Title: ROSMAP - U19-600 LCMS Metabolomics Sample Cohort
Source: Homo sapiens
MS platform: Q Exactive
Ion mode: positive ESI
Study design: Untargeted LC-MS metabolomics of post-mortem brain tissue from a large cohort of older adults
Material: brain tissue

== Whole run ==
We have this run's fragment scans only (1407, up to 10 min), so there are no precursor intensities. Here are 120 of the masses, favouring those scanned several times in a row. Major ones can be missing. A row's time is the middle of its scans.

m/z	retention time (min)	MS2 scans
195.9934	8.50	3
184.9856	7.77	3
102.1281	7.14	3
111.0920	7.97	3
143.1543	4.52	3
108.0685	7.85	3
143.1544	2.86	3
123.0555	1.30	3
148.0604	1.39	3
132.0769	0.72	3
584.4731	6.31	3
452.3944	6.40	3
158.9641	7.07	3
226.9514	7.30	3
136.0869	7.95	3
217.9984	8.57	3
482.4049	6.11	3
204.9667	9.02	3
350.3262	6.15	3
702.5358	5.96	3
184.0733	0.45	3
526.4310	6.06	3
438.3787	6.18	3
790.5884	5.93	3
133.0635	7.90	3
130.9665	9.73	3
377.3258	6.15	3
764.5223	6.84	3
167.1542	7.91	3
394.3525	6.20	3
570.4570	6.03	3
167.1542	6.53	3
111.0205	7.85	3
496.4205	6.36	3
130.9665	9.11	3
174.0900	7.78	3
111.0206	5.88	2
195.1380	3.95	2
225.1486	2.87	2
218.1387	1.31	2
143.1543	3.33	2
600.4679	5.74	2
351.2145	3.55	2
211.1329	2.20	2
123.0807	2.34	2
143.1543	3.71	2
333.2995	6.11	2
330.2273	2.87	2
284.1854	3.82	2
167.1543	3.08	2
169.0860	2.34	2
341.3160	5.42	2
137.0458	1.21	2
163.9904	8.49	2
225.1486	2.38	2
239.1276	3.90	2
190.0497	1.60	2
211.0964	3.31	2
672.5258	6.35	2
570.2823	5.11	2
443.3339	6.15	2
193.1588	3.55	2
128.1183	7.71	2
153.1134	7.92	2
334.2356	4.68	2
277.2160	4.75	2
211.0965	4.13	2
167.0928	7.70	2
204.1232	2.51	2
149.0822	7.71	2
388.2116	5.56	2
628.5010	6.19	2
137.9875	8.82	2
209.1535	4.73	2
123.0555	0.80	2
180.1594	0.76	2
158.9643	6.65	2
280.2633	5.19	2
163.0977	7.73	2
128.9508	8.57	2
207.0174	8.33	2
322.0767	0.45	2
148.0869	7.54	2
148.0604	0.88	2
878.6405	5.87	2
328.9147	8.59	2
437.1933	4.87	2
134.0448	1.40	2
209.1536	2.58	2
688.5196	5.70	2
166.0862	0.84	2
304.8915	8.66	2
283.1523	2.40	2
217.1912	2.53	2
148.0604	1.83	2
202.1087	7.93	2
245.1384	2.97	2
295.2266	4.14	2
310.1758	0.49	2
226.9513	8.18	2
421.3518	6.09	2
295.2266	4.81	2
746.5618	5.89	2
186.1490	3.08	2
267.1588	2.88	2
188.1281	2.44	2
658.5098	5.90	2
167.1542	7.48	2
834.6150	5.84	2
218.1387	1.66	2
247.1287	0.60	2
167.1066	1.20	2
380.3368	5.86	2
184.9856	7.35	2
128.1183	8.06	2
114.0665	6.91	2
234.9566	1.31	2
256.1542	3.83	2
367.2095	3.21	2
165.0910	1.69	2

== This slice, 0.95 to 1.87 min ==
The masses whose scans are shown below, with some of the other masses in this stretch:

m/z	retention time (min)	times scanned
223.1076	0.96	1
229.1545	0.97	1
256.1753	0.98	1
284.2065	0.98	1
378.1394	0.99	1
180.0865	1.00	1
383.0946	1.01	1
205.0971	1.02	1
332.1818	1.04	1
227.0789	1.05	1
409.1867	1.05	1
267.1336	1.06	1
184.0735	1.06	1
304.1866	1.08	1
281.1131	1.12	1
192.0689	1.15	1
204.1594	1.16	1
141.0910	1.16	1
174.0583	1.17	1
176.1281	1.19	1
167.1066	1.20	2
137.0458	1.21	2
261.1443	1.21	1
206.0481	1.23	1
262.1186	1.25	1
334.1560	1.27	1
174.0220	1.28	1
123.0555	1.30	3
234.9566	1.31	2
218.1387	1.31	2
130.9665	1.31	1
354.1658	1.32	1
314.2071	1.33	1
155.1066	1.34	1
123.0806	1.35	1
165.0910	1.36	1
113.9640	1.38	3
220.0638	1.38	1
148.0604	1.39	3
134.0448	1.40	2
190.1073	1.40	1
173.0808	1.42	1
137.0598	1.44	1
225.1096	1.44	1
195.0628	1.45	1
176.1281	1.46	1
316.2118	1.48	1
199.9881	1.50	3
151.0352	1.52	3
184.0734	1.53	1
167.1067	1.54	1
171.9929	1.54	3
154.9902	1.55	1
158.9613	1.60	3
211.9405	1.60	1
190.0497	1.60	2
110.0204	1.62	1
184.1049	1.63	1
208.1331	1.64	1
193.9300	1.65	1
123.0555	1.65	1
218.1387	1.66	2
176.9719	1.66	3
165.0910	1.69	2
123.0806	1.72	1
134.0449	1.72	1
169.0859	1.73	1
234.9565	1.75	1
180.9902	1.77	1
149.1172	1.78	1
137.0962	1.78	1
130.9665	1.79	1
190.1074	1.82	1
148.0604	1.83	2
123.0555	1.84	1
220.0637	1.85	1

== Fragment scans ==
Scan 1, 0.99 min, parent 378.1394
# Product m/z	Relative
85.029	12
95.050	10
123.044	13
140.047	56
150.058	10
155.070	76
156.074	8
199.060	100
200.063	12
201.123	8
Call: [M+NH4]+ of C15H20O10: Glucosyringic acid, COc1cc(C(=O)O)cc(OC)c1OC1OC(CO)C(O)C(O)C1O, or an isomer much like it. Class: Tannins.
Peak assignments: 85.029 C4H5O2+ | 95.050 C6H7O+ | 123.044 C7H7O2+ | 140.047 C7H8O3+• | 155.070 C8H11O3+ | 199.060 C9H11O5+ (loss of C6H13NO5)
Possible structures for C15H20O10 [M+NH4]+ (probability): Glucosyringic acid, COc1cc(C(=O)O)cc(OC)c1OC1OC(CO)C(O)C(O)C1O: 0.40 | Benzoic acid + 1O, 2MeO, O-Hex, COc1cc(C(=O)OC2OC(CO)C(O)C(O)C2O)cc(OC)c1O: 0.12 | not listed: 0.48

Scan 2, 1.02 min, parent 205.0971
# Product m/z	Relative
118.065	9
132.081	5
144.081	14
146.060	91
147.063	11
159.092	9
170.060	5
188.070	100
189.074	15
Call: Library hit: Tryptophan; C11H12N2O2; [M+H]+; NC(Cc1c[nH]c2ccccc12)C(=O)O. Could also be O=C(O)CNCc1c[nH]c2ccccc12.
Peak assignments: 118.065 C8H8N+ (loss of C3H5NO2) | 132.081 C9H10N+ (loss of C2H3NO2) | 144.081 C10H10N+ (loss of CH3NO2) | 146.060 C9H8NO+ (loss of C2H5NO) | 159.092 C10H11N2+ (loss of CH2O2) | 170.060 C11H8NO+ (loss of H2O + NH3) | 188.070 C11H10NO2+ (loss of NH3)

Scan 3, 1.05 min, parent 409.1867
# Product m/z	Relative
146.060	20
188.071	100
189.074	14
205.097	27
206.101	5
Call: Appears at about the same time as scan 2, and the two masses fit one molecule, C11H12N2O2, as [M+H]+ there and [2M+H]+ here. That would make the ion C22H25N4O4+.
Peak assignments: 146.060 C9H8NO+ | 188.071 C11H10NO2+ | 205.097 C11H13N2O2+

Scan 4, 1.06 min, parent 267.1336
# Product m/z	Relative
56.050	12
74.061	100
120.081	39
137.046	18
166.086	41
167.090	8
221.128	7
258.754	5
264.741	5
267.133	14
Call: [M+H]+ of C13H18N2O4: H-Thr-Phe-OH, CC(O)C(N)C(=O)NC(Cc1ccccc1)C(=O)O, or an isomer much like it. Class: Carboxylic acids and derivatives.
Peak assignments: 56.050 C3H6N+ | 74.061 C3H8NO+ (loss of C10H11NO3) | 120.081 C8H10N+ (loss of C5H9NO4) | 166.086 C9H12NO2+ (loss of C4H7NO2) | 221.128 C12H17N2O2+ (loss of CH2O2) | 267.133 precursor

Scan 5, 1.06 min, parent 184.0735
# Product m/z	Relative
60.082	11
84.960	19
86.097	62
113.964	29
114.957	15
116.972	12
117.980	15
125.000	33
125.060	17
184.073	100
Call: Ion formula C5H15NO4P+; adduct and structure open. Class: Organonitrogen compounds.
Peak assignments: 60.082 C3H10N+ (loss of C2H5O4P) | 86.097 C5H12N+ (loss of H3PO4) | 125.000 C2H6O4P+ (loss of C3H9N) | 184.073 precursor

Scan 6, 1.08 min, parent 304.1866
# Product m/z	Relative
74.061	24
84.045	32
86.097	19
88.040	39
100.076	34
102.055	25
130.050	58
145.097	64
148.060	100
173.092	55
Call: Ion C13H26N3O5+, likely [M+H]+ of C13H25N3O5; structure open. Class: Polypeptides.
Peak assignments: 74.061 C3H8NO+ | 84.045 C4H6NO+ | 86.097 C5H12N+ | 88.040 C3H6NO2+ | 100.076 C5H10NO+ | 102.055 C4H8NO2+ | 130.050 C5H8NO3+ (loss of C8H18N2O2) | 145.097 C6H13N2O2+ (loss of C7H13NO3) | 148.060 C5H10NO4+ (loss of C8H16N2O) | 173.092 C7H13N2O3+ (loss of C6H13NO2)
Possible structures for C13H25N3O5 [M+H]+ (probability): Ala-Thr-Leu, CC(C)CC(NC(=O)C(NC(=O)C(C)N)C(C)O)C(=O)O: 0.27 | Ala-Thr-Ile, CCC(C)C(NC(=O)C(NC(=O)C(C)N)C(C)O)C(=O)O: 0.07 | not listed: 0.66

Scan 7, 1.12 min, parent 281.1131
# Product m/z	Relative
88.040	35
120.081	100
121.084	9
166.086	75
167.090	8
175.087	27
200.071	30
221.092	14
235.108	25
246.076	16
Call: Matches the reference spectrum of Asp-Phe. Formula C13H16N2O5, ion [M+H]+, structure NC(CC(=O)O)C(=O)NC(Cc1ccccc1)C(=O)O. Compound class: Carboxylic acids and derivatives.
Peak assignments: 88.040 C3H6NO2+ (loss of C10H11NO3) | 120.081 C8H10N+ phenylalanine immonium | 166.086 C9H12NO2+ (piece *NC(Cc1ccccc1)C(=O)O) | 175.087 C10H11N2O+ (loss of C3H6O4) | 200.071 C12H10NO2+ | 221.092 C11H13N2O3+ (piece *C(N)C(=O)NC(Cc1ccccc1)C(=O)O) | 235.108 C12H15N2O3+ (loss of CH2O2) | 246.076 C13H12NO4+ (loss of H2O + NH3)

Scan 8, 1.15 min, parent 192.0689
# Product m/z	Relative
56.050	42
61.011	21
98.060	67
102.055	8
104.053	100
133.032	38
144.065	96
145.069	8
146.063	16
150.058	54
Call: Neutral formula C7H13NO3S ([M+H]+); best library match N-acetyl-dl-methionine, SMILES CSCCC(NC(C)=O)C(=O)O. Ambiguous: CCCC(=O)NC(CS)C(=O)O fits too. Compound class: Organic acids and derivatives > Carboxylic acids and derivatives.
Peak assignments: 56.050 C3H6N+ (loss of C4H8O3S) | 61.011 C2H5S+ (loss of C5H9NO3) | 98.060 C5H8NO+ (loss of C2H6O2S) | 102.055 C4H8NO2+ (loss of C3H6OS) | 104.053 C4H10NS+ (loss of C3H4O3) | 133.032 C5H9O2S+ (loss of C2H5NO) | 144.065 C6H10NO3+ (loss of CH4S) | 146.063 C6H12NOS+ (loss of CH2O2) | 150.058 C5H12NO2S+ (loss of C2H2O)

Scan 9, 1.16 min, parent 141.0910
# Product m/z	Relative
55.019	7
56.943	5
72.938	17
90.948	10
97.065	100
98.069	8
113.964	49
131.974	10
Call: Ion formula C8H13O2+; adduct and structure open.
Peak assignments: 55.019 C3H3O+ (loss of C5H10O) | 97.065 C6H9O+ (loss of C2H4O)
Possible structures for C8H12O2 [M+H]+ (probability): ethenyl hex-2-enoate, C=COC(=O)C=CCCC: 0.23 | 6-ethenoxyhex-1-en-3-one, C=COCCCC(=O)C=C: 0.07 | CCCC=CC(=O)CC=O (in silico): 0.05 | 5-oxooct-6-enal, CC=CC(=O)CCCC=O: 0.04 | ethenyl 4-methylpent-2-enoate, C=COC(=O)C=CC(C)C: 0.04 | not listed: 0.57

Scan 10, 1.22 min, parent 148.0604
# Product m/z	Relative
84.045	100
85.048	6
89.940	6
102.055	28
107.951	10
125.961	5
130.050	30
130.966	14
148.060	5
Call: [M+H]+ of glutamic acid (C5H9NO4); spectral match. NC(CCC(=O)O)C(=O)O.
Peak assignments: 84.045 C4H6NO+ (loss of CH2O2 + H2O) | 102.055 C4H8NO2+ (loss of CH2O2) | 130.050 C5H8NO3+ (loss of H2O) | 148.060 precursor

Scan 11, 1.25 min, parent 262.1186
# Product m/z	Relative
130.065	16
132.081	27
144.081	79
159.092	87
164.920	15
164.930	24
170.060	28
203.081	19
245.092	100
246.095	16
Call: C13H15N3O3, [M+H]+: Trp-gly or an isomer (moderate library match). NC(Cc1c[nH]c2ccccc12)C(=O)NCC(=O)O.
Peak assignments: 130.065 C9H8N+ (loss of C4H8N2O3) | 132.081 C9H10N+ (loss of C4H6N2O3) | 144.081 C10H10N+ (loss of C3H6N2O3) | 159.092 C10H11N2+ (loss of C3H5NO3) | 170.060 C11H8NO+ (loss of C2H8N2O2) | 203.081 C11H11N2O2+ (loss of C2H5NO) | 245.092 C13H13N2O3+ (loss of NH3)

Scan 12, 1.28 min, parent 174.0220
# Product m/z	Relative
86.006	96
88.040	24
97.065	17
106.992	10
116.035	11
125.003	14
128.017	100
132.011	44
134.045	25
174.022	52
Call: Ion formula C6H8NO3S+; adduct and structure open.
Peak assignments: 86.006 C3H4NS+ (loss of C3H4O3) | 88.040 C3H6NO2+ (loss of C3H2OS) | 116.035 C4H6NO3+ (loss of C2H2S) | 128.017 C5H6NOS+ (loss of CH2O2) | 132.011 C4H6NO2S+ (loss of C2H2O) | 174.022 precursor
Possible structures for C6H7NO3S [M+H]+ (probability): CC(=O)C1=NC(C(=O)O)CS1 (in silico): 0.15 | 7-oxo-4-thia-1-azabicyclo[3.2.0]heptane-2-carboxylic acid, O=C(O)C1CSC2CC(=O)N21: 0.07 | not listed: 0.78

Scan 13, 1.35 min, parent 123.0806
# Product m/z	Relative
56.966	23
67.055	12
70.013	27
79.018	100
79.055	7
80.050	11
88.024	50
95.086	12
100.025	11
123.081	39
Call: Ion C8H11O+, likely [M+H]+ of C8H10O; structure open.
Peak assignments: 67.055 C5H7+ (loss of C3H4O) | 79.018 C5H3O+ (loss of C3H8) | 79.055 C6H7+ (loss of C2H4O) | 95.086 C7H11+ (loss of CO) | 123.081 precursor

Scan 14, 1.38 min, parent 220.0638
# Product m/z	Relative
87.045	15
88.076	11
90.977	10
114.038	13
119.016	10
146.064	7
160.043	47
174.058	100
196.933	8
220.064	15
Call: Ion C8H14NO4S+, likely [M+H]+ of C8H13NO4S; structure open. Class: Carboxylic acids and derivatives.
Peak assignments: 87.045 C4H7O2+ (loss of C4H7NO2S) | 88.076 C4H10NO+ (loss of C4H4O3S) | 114.038 C5H8NS+ (loss of C3H6O4) | 119.016 C4H7O2S+ (loss of C4H7NO2) | 146.064 C6H12NOS+ (loss of C2H2O3) | 160.043 C6H10NO2S+ (loss of C2H4O2) | 174.058 C7H12NO2S+ (loss of CH2O2) | 220.064 precursor
Possible structures for C8H13NO4S [M+H]+ (probability): COC(=O)C(C)N1CSCC1C(=O)O (in silico): 0.16 | not listed: 0.84

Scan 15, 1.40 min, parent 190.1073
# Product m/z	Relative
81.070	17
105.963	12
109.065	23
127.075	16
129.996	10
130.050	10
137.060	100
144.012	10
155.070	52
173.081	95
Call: Ion formula C8H16NO4+; adduct and structure open.
Peak assignments: 81.070 C6H9+ (loss of C2H7NO4) | 109.065 C7H9O+ | 127.075 C7H11O2+ (loss of CH5NO2) | 137.060 C8H9O2+ (loss of 2 H2O + NH3) | 155.070 C8H11O3+ (loss of H2O + NH3) | 173.081 C8H13O4+ (loss of NH3)

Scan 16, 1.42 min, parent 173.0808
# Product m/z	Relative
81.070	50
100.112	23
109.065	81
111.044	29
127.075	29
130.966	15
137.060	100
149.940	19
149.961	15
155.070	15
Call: Ion C8H13O4+, likely [M+H]+ of C8H12O4; structure open.
Peak assignments: 81.070 C6H9+ (loss of C2H4O4) | 109.065 C7H9O+ (loss of CH2O2 + H2O) | 111.044 C6H7O2+ (loss of C2H6O2) | 127.075 C7H11O2+ (loss of CH2O2) | 137.060 C8H9O2+ (loss of 2 H2O) | 155.070 C8H11O3+ (loss of H2O)

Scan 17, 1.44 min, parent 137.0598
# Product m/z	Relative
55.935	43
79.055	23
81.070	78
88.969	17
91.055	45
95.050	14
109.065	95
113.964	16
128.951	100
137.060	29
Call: Ion formula C8H9O2+; adduct and structure open.
Peak assignments: 79.055 C6H7+ (loss of C2H2O2) | 81.070 C6H9+ (loss of C2O2) | 91.055 C7H7+ (loss of CH2O2) | 95.050 C6H7O+ (loss of C2H2O) | 109.065 C7H9O+ (loss of CO) | 137.060 precursor

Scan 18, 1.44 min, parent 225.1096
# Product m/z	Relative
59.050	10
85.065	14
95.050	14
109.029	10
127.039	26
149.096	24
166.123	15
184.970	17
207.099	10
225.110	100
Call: Ion C10H18NaO4+, likely [M+Na]+ of C10H18O4; structure open. This scan alone may not settle the call.
Peak assignments: 59.050 C3H7O+ (loss of C7H11NaO3) | 85.065 C5H9O+ (loss of C5H9NaO3) | 95.050 C6H7O+ | 109.029 C6H5O2+ | 127.039 C6H7O3+ | 149.096 C10H13O+ | 207.099 C10H16NaO3+ (loss of H2O) | 225.110 precursor

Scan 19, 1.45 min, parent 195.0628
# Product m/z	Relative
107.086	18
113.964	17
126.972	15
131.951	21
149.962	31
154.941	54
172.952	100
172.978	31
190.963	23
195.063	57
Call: Appears at about the same time as scan 16, and the two masses fit one molecule, C8H12O4, as [M+H]+ there and [M+Na]+ here. Going by this scan only: Not annotated.

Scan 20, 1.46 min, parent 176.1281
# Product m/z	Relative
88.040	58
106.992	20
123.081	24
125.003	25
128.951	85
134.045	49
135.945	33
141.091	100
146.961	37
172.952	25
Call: Ion formula C8H18NO3+; adduct and structure open. Some main peaks are unassigned, so the spectrum may be mixed.

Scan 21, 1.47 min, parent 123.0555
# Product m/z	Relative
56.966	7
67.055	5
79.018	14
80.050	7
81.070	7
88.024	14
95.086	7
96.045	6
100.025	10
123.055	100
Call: [M+H]+ of C6H6N2O, probably Nicotinamide, NC(=O)c1cccnc1.

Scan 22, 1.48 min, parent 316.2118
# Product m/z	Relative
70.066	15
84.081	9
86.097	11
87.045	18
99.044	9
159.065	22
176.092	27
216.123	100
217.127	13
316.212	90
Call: Ion C16H30NO5+, likely [M+H]+ of C16H29NO5; structure open.
Peak assignments: 70.066 C4H8N+ | 84.081 C5H10N+ | 86.097 C5H12N+ | 87.045 C4H7O2+ | 99.044 C5H7O2+ | 159.065 C7H11O4+ (loss of C9H19NO) | 176.092 C7H14NO4+ (loss of C9H16O) | 216.123 C10H18NO4+ (loss of C6H12O) | 316.212 precursor
Possible structures for C16H29NO5 [M+H]+ (probability): COC(=O)CCC(=O)OCCN1C(C)(C)CC(O)CC1(C)C: 0.21 | CC1(C)CC(O)CC(C)(C)N1CCOC(=O)CCCC(=O)O (in silico): 0.06 | C=C(CC(=O)OC)OOCCN1C(C)(C)CC(O)CC1(C)C: 0.05 | COC(=O)CCC(=O)OCCN1C(C)(C)CCC(O)C1(C)C: 0.04 | not listed: 0.64

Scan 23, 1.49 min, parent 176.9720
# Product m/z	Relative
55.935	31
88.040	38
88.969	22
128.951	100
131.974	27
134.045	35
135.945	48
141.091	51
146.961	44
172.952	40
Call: Reads as iron adduct ion (FeC3H7NO4+).

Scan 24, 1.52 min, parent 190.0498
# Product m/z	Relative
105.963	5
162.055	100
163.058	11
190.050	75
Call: [M+H]+ of C10H7NO3, probably Kynurenic acid, O=C(O)c1cc(=O)c2ccccc2[nH]1. Class: Quinolines and derivatives. This scan alone may not settle the call.
Peak assignments: 162.055 C9H8NO2+ (loss of CO) | 190.050 precursor
Possible structures for C10H7NO3 [M+H]+ (probability): Kynurenic acid, O=C(O)c1cc(=O)c2ccccc2[nH]1: 0.76 | not listed: 0.24

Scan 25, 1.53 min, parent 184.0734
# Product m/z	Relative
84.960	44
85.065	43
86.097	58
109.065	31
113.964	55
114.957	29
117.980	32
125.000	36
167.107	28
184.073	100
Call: Ion formula C5H15NO4P+; adduct and structure open. Some main peaks are unassigned, so the spectrum may be mixed.

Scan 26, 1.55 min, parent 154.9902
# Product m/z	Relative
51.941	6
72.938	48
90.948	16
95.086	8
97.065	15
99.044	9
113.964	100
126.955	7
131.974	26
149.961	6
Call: Reads as inorganic or metal-containing ion.

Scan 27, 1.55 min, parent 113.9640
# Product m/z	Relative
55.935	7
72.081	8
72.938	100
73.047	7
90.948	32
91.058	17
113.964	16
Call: Reads as iron adduct ion (FeC2H4NO+).

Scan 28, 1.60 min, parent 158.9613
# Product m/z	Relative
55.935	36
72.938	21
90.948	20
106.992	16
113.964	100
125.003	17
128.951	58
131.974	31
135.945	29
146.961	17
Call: Reads as salt cluster ion.

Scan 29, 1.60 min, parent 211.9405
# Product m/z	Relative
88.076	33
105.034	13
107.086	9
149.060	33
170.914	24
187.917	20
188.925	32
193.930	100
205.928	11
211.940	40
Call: Reads as inorganic or metal-containing ion.

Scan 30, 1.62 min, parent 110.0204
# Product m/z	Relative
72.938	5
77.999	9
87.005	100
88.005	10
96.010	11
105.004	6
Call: Reads as inorganic or metal-containing ion. This scan alone may not settle the call.

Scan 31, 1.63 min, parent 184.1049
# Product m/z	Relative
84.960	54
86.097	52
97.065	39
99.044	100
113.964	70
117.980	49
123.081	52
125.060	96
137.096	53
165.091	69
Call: Low-mass fragments fit 86.097 C5H12N+.

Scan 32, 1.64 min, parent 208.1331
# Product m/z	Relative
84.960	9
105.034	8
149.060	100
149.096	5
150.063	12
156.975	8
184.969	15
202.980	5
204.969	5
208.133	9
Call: [M]+ of C12H18NO2, probably Benzoylcholine, C[N+](C)(C)CCOC(=O)c1ccccc1.
Peak assignments: 105.034 C7H5O+ benzoyl | 149.060 C9H9O2+ (piece *CCOC(=O)c1ccccc1) | 149.096 C10H13O+ (loss of C2H5NO) | 208.133 precursor
Possible structures for C12H18NO2 [M]+ (probability): Benzoylcholine, C[N+](C)(C)CCOC(=O)c1ccccc1: 0.81 | not listed: 0.19

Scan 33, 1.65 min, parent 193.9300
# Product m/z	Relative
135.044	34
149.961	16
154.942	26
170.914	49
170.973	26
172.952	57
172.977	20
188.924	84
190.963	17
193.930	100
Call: Reads as inorganic or metal-containing ion.

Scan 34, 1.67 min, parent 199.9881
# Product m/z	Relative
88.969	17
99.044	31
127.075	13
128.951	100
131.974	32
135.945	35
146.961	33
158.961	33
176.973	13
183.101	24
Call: Reads as inorganic or metal-containing ion.

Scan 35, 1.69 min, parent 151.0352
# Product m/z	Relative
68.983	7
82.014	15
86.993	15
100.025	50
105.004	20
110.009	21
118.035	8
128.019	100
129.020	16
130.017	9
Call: Reads as magnesium adduct ion (MgC5H7N2O2+).

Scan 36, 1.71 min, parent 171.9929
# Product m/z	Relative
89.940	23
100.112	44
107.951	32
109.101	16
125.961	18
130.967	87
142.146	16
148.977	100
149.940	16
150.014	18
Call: Reads as inorganic or metal-containing ion.

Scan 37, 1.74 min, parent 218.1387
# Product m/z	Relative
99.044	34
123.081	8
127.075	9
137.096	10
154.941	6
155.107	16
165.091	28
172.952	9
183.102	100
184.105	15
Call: Ion C10H20NO4+, likely [M+NH4]+ of C10H16O4; structure open.
Peak assignments: 99.044 C5H7O2+ (loss of C5H13NO2) | 123.081 C8H11O+ | 127.075 C7H11O2+ (loss of C3H9NO2) | 137.096 C9H13O+ | 155.107 C9H15O2+ (loss of CH5NO2) | 165.091 C10H13O2+ (loss of 2 H2O + NH3) | 183.102 C10H15O3+ (loss of H2O + NH3)
Possible structures for C10H16O4 [M+NH4]+ (probability): 6,9-dioxo-decanoic acid, CC(=O)CCC(=O)CCCCC(=O)O: 0.18 | not listed: 0.82

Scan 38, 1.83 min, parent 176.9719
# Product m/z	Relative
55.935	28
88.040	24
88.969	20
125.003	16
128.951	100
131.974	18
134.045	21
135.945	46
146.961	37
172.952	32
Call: Reads as inorganic or metal-containing ion.

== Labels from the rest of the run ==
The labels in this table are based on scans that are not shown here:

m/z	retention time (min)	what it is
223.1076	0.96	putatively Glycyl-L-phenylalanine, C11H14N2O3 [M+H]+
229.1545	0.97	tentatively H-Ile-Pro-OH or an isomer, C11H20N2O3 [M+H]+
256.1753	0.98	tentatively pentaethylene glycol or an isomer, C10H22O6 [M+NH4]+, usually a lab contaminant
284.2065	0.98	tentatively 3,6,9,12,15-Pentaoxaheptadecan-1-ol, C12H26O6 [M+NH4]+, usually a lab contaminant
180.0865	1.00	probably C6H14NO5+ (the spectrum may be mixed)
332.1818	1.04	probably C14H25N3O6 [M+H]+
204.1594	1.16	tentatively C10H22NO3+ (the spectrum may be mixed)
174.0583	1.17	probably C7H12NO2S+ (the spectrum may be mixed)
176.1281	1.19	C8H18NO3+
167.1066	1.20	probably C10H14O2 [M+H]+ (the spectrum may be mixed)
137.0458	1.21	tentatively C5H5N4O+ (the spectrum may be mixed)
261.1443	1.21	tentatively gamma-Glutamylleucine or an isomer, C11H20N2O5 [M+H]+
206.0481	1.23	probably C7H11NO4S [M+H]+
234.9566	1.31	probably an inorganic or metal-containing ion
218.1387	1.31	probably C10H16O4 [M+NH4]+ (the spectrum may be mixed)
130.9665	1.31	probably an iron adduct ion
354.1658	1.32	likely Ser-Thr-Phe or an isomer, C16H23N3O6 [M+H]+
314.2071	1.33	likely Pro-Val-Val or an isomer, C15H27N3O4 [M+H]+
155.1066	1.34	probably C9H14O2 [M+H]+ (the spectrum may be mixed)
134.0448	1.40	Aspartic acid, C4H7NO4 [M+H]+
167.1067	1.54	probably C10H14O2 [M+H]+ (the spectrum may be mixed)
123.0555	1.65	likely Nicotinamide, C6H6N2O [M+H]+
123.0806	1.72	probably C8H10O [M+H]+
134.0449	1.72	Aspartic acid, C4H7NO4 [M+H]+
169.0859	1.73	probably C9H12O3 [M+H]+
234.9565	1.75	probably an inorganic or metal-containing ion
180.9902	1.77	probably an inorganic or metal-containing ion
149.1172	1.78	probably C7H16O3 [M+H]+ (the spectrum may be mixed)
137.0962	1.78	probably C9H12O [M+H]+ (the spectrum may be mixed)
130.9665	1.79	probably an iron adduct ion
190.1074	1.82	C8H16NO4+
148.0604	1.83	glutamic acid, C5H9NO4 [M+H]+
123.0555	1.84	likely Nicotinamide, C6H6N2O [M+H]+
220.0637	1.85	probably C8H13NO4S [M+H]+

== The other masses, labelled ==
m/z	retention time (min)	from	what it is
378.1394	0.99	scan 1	Glucosyringic acid or an isomer, C15H20O10 [M+NH4]+
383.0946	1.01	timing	probably [M+Na]+ of the molecule that gives 378.1394 (Glucosyringic acid or an isomer)
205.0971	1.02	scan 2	putatively Tryptophan or an isomer, C11H12N2O2 [M+H]+
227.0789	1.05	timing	probably [M+Na]+ of the molecule that gives 205.0971 (putatively Tryptophan or an isomer)
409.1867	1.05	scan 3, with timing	probably [2M+H]+ of the molecule that gives 205.0971 (putatively Tryptophan or an isomer)
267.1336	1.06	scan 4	H-Thr-Phe-OH or an isomer, C13H18N2O4 [M+H]+
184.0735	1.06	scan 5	C5H15NO4P+
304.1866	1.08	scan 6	probably C13H25N3O5 [M+H]+
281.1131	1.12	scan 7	putatively Asp-Phe, C13H16N2O5 [M+H]+
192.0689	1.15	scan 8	putatively N-acetyl-dl-methionine or an isomer, C7H13NO3S [M+H]+
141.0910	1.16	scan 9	C8H13O2+
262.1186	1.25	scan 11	tentatively Trp-gly or an isomer, C13H15N3O3 [M+H]+
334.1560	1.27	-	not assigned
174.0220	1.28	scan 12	C6H8NO3S+
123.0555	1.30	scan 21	likely Nicotinamide, C6H6N2O [M+H]+
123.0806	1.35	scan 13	probably C8H10O [M+H]+
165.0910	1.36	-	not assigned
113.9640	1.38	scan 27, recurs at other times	probably an iron adduct ion (perhaps background, or a peak's tail)
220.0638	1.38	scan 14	probably C8H13NO4S [M+H]+
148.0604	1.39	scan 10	putatively glutamic acid, C5H9NO4 [M+H]+
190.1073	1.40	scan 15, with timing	probably [M+NH4]+ of the molecule that gives 173.0808 (C8H12O4)
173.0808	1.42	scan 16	probably C8H12O4 [M+H]+
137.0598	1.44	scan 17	C8H9O2+
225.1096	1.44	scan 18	probably C10H18O4 [M+Na]+
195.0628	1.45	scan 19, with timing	probably [M+Na]+ of the molecule that gives 173.0808 (C8H12O4)
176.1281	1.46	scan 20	probably C8H18NO3+ (the spectrum may be mixed)
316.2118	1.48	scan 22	probably C16H29NO5 [M+H]+
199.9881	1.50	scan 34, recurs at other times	probably an inorganic or metal-containing ion (perhaps background, or a peak's tail)
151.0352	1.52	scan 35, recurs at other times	probably a magnesium adduct ion (perhaps background, or a peak's tail)
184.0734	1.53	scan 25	probably C5H15NO4P+ (the spectrum may be mixed)
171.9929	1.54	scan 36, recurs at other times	probably an inorganic or metal-containing ion (perhaps background, or a peak's tail)
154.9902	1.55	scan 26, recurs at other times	probably an inorganic or metal-containing ion (perhaps background, or a peak's tail)
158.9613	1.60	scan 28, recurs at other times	probably a salt cluster ion (perhaps background, or a peak's tail)
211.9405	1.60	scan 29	probably an inorganic or metal-containing ion
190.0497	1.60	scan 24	likely Kynurenic acid, C10H7NO3 [M+H]+
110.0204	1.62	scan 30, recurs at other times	probably an inorganic or metal-containing ion (perhaps background, or a peak's tail)
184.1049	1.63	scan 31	not assigned
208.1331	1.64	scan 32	likely Benzoylcholine, C12H18NO2 [M]+
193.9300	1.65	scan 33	probably an inorganic or metal-containing ion
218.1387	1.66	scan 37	probably C10H16O4 [M+NH4]+
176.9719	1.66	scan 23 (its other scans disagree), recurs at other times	probably an iron adduct ion (perhaps background, or a peak's tail)
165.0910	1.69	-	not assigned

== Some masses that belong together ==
- At 0.99 min, 2 masses probably come from one molecule, Glucosyringic acid or an isomer (C15H20O10): 378.1394 [M+NH4]+ and 383.0946 [M+Na]+.
- At 1.02 min, 3 masses probably come from one molecule, putatively Tryptophan or an isomer (C11H12N2O2): 205.0971 [M+H]+, 227.0789 [M+Na]+ and 409.1867 [2M+H]+.
- At 1.42 min, 3 masses probably come from one molecule, C8H12O4: 173.0808 [M+H]+, 195.0628 [M+Na]+ and 190.1073 [M+NH4]+.